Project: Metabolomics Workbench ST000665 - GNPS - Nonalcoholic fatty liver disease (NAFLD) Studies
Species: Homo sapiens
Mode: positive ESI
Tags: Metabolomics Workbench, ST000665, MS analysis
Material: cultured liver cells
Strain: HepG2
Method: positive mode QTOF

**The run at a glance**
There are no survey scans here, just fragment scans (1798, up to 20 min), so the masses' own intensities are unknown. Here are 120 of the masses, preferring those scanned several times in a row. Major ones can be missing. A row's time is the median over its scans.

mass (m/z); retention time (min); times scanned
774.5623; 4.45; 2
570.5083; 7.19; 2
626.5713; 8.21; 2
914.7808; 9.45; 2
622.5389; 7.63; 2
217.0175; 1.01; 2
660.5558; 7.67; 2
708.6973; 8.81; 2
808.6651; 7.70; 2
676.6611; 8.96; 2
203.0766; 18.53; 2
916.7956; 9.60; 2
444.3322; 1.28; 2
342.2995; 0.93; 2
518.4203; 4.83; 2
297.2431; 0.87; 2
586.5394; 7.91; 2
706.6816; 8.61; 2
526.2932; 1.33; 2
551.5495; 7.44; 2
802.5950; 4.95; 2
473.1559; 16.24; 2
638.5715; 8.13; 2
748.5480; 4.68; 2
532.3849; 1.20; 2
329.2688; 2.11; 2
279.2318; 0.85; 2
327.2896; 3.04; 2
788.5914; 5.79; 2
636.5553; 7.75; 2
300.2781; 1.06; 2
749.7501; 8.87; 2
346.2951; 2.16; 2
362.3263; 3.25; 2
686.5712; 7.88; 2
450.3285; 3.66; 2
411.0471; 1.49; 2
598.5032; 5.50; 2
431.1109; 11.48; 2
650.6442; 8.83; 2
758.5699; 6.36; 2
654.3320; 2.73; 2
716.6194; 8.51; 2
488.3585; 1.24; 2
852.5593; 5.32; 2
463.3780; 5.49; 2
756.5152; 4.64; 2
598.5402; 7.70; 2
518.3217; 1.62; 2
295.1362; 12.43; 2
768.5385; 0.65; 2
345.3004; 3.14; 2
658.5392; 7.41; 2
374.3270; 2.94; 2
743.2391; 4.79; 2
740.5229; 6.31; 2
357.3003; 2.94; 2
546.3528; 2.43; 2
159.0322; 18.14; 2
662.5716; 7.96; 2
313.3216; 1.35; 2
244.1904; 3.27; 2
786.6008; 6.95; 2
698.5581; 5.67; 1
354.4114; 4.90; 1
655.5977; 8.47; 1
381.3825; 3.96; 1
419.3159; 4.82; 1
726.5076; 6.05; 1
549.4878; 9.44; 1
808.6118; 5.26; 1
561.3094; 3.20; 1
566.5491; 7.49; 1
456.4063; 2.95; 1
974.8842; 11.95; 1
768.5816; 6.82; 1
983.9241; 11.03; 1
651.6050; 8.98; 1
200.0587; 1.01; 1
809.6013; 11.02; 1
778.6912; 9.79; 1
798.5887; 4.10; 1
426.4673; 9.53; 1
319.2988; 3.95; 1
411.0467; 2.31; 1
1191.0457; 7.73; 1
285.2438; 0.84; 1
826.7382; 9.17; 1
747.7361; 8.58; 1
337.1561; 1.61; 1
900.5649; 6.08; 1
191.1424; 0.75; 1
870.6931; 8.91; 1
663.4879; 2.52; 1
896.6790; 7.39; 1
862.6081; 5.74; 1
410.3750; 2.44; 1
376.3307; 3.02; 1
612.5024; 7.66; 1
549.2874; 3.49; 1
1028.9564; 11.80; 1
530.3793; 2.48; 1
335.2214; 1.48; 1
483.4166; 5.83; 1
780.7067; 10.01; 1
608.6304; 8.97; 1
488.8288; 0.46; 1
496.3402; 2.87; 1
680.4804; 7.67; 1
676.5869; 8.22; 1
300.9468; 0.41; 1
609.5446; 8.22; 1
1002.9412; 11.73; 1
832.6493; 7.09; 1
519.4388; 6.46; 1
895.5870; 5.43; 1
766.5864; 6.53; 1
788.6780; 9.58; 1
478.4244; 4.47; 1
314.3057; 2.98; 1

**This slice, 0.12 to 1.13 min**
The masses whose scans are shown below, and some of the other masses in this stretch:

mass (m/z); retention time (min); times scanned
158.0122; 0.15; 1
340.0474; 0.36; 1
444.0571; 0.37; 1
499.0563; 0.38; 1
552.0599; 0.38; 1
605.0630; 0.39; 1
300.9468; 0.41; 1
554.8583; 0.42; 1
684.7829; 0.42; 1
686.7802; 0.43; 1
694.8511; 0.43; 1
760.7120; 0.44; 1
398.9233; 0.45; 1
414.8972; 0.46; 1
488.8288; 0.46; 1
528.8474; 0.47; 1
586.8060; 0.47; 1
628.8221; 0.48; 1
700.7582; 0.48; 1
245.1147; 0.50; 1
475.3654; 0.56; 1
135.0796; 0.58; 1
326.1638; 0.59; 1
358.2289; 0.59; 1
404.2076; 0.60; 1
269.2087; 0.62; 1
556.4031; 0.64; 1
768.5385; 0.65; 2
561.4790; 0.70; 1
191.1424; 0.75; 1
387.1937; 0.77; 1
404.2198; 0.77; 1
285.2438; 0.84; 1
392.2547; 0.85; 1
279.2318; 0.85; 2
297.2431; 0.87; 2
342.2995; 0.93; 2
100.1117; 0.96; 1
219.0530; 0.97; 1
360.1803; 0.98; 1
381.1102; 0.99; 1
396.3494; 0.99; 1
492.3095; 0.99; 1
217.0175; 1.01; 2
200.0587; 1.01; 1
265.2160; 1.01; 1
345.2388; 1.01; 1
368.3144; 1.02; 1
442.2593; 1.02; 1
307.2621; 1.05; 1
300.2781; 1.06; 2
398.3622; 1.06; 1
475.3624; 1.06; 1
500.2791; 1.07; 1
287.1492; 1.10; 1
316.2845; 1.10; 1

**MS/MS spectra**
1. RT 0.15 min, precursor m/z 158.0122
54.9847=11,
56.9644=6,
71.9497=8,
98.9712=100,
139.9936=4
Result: Likely inorganic or metal-containing ion. Confidence 0.80.

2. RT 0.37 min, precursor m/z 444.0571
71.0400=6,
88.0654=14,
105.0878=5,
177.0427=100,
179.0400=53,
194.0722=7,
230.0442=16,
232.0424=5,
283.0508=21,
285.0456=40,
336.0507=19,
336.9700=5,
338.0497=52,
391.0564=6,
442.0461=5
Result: Formula candidates: C17H18NO11S+, score 0.10.

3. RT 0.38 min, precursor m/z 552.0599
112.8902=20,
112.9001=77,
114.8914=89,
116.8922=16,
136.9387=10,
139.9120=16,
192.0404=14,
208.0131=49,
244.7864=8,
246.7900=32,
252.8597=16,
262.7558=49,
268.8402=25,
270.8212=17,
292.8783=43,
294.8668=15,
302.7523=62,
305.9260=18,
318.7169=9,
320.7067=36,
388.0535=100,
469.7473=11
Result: Likely inorganic or metal-containing ion. Confidence 0.65.

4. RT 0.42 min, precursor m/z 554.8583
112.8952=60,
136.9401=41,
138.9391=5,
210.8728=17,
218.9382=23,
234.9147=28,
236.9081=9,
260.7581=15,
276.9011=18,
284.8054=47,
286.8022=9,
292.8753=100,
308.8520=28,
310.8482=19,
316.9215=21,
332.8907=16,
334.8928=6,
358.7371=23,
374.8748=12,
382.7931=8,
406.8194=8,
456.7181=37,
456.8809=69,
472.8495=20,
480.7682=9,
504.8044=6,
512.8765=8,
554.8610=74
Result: Likely inorganic or metal-containing ion. Confidence 0.80.

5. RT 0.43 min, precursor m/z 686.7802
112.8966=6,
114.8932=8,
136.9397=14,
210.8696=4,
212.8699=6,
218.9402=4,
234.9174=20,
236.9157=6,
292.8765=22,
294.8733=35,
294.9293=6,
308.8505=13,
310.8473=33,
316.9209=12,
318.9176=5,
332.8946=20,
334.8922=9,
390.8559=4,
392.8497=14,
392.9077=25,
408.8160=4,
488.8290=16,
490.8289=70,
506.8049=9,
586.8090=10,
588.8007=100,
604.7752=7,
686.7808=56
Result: Likely inorganic or metal-containing ion. Confidence 0.80.

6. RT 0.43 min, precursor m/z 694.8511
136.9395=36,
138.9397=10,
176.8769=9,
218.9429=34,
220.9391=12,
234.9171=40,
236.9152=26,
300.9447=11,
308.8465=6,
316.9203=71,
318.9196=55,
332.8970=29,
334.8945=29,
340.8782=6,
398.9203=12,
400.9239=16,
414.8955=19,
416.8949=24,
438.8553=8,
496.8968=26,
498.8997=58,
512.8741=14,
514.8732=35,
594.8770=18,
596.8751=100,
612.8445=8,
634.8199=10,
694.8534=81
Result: Likely inorganic or metal-containing ion. Confidence 0.80.

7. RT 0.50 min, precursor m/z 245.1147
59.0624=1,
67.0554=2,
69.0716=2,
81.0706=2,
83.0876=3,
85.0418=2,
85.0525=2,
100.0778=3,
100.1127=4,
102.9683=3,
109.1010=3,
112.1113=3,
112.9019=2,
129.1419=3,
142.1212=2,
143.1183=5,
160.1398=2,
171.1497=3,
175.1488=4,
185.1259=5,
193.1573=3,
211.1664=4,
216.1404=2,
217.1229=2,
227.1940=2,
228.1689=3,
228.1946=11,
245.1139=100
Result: By mass alone: 143.1183 C7H15N2O+, 112.1113 C7H14N+, 109.1010 C8H13+, 100.1127 C6H14N+, 81.0706 C6H9+.

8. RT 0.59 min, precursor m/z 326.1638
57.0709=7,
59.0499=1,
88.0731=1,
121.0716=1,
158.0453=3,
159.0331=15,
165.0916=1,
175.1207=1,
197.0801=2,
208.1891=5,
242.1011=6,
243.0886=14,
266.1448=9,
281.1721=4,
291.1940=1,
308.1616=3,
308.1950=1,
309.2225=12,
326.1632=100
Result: By mass alone: 59.0499 C3H7O+, 57.0709 C4H9+.

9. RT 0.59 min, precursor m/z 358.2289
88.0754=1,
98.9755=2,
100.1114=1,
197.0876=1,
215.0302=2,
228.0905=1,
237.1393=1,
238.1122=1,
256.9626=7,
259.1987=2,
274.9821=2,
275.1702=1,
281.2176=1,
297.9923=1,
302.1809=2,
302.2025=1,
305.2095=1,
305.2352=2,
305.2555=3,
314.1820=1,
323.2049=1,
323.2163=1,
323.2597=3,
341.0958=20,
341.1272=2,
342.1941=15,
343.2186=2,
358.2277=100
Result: Tentative composition C24H28N3+.

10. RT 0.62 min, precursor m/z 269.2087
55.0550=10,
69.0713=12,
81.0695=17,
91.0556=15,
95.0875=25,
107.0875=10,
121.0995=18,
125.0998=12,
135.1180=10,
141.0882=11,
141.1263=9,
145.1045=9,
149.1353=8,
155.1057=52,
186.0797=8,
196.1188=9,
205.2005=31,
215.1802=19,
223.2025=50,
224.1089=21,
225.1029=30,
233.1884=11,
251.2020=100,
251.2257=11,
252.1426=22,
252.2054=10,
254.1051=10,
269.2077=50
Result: Losses from the precursor: 2 H2O to 233.1884, CH2O2 to 223.2025. By mass alone: 55.0550 C4H7+.

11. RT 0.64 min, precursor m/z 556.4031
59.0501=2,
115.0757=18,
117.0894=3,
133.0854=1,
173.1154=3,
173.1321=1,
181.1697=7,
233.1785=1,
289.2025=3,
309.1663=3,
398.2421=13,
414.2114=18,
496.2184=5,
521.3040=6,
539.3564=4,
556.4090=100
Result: By mass alone: 173.1321 C13H17+, 59.0501 C3H7O+.

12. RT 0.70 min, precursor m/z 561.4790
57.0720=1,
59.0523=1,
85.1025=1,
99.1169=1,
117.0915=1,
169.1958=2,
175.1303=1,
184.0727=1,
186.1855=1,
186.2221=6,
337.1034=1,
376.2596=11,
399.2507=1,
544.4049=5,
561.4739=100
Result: By mass alone: 169.1958 C12H25+, 117.0915 C6H13O2+, 99.1169 C7H15+.

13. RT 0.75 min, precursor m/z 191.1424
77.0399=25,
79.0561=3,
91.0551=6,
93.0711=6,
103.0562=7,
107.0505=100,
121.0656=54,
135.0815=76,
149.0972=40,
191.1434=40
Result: Ion formula C13H19O+; adduct and structure open. Confidence 1.00.
Assigned peaks: 91.0551 C7H7+ | 121.0656 C8H9O+ (loss of C5H10) | 135.0815 C9H11O+ (loss of C4H8) | 149.0972 C10H13O+ (loss of C3H6) | 191.1434 precursor

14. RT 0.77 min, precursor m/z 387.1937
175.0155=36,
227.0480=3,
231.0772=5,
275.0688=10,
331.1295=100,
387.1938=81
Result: Formula candidates: C19H32O6P+, score 0.32; C24H28NaO3+, score 0.08.

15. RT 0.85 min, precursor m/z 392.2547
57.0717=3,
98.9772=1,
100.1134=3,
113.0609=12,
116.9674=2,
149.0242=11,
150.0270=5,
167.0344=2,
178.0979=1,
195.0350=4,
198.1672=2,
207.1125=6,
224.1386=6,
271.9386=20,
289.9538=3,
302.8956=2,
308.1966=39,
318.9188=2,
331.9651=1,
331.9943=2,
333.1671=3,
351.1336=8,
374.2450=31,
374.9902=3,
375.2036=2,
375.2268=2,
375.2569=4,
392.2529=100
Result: Likely formula C21H33N3O4 ([M+H]+, ion C21H34N3O4+). Confidence 0.75.
Possible structures for C21H33N3O4 [M+H]+ (probability): CC(C)(C)C(=O)Nc1cc(NC(=O)C(C)(C)C)c(O)c(NC(=O)C(C)(C)C)c1 (in silico) 20% | none of these 80%
Assigned peaks: 149.0242 C8H5O3+ | 167.0344 C8H7O4+ | 207.1125 C11H15N2O2+ | 224.1386 C11H18N3O2+ | 308.1966 C16H26N3O3+ (loss of C5H8O) | 374.2450 C21H32N3O3+ (loss of H2O) | 375.2268 C21H31N2O4+ (loss of NH3) | 392.2529 precursor

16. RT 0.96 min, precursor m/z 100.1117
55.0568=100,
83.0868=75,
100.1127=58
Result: Tentative composition C6H14N+. The call may need more than this one scan.

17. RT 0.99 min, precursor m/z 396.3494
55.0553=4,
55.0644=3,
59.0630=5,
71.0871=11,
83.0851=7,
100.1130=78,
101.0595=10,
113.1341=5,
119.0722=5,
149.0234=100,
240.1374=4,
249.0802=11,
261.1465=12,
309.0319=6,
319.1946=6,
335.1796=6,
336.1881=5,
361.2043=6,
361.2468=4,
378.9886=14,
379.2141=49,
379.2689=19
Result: By mass alone: 100.1130 C6H14N+, 83.0851 C6H11+.

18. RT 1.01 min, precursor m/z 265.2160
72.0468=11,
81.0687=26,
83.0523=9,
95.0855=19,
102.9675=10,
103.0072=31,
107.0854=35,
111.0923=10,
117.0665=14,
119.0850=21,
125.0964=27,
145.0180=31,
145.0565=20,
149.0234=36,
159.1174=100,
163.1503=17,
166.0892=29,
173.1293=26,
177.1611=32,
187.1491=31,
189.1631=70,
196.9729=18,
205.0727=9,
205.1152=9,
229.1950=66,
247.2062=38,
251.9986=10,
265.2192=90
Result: Ion formula C17H29O2+; adduct and structure open.

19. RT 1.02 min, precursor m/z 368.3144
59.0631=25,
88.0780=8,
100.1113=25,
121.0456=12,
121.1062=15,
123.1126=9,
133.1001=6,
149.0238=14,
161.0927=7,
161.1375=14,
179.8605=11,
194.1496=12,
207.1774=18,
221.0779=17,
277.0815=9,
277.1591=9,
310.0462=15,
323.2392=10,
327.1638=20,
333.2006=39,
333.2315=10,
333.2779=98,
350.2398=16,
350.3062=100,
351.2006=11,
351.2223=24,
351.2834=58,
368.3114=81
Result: Losses from the precursor: H2O + NH3 to 333.2779. By mass alone: 100.1113 C6H14N+.

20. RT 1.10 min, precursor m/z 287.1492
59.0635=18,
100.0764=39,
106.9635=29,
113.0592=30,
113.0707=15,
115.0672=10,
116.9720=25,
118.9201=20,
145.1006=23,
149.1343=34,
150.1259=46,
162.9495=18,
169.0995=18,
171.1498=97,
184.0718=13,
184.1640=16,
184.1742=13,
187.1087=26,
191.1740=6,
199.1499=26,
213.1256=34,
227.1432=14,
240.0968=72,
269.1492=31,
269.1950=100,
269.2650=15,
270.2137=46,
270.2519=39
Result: Tentative composition C14H23O6+. The call may need more than this one scan.

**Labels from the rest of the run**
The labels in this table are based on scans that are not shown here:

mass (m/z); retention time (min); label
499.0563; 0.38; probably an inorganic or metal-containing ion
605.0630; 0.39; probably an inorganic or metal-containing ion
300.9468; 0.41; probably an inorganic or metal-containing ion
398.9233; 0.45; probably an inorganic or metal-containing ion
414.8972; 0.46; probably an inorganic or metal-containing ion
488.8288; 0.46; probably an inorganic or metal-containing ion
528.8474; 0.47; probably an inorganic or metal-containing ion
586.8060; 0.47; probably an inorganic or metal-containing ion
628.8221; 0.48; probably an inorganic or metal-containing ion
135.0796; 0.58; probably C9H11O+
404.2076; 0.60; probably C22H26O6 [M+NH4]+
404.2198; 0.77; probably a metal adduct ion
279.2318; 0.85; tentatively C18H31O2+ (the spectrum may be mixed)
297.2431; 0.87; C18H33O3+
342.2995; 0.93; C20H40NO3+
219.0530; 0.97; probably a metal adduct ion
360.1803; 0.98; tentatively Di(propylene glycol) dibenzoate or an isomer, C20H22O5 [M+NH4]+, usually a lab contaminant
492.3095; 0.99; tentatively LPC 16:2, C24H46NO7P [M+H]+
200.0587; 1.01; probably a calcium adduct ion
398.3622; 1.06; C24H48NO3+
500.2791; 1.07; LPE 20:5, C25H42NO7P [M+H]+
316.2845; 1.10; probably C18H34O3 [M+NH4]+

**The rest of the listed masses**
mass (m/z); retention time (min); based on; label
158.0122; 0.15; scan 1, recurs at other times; probably an inorganic or metal-containing ion (perhaps background, or a peak's tail)
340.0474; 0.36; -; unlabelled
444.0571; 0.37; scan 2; unlabelled
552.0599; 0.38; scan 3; probably an inorganic or metal-containing ion
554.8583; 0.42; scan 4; probably an inorganic or metal-containing ion
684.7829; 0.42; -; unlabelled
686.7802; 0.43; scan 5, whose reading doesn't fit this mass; unlabelled
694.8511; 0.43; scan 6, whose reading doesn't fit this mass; unlabelled
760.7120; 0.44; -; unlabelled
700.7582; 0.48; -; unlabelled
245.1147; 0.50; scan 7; unlabelled
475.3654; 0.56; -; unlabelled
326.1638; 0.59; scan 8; unlabelled
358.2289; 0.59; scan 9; tentatively C24H28N3+
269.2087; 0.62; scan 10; unlabelled
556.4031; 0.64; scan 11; unlabelled
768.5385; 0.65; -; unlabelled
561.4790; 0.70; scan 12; unlabelled
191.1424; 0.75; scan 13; C13H19O+
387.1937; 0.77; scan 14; unlabelled
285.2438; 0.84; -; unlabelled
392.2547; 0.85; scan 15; probably C21H33N3O4 [M+H]+
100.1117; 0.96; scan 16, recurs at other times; tentatively C6H14N+ (perhaps background, or a peak's tail)
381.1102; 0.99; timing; probably [M+K]+ of the molecule that gives 360.1803 (tentatively Di(propylene glycol) dibenzoate or an isomer), usually a lab contaminant
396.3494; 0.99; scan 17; unlabelled
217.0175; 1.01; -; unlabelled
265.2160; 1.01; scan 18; probably C17H29O2+
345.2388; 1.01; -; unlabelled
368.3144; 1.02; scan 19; unlabelled
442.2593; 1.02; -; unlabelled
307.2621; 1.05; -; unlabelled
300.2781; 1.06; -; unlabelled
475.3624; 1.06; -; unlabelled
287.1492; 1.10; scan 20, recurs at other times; tentatively C14H23O6+ (perhaps background, or a peak's tail)

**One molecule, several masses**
- At 0.98 min, 2 masses probably come from one molecule, tentatively Di(propylene glycol) dibenzoate or an isomer (C20H22O5), usually a lab contaminant: 360.1803 [M+NH4]+ and 381.1102 [M+K]+.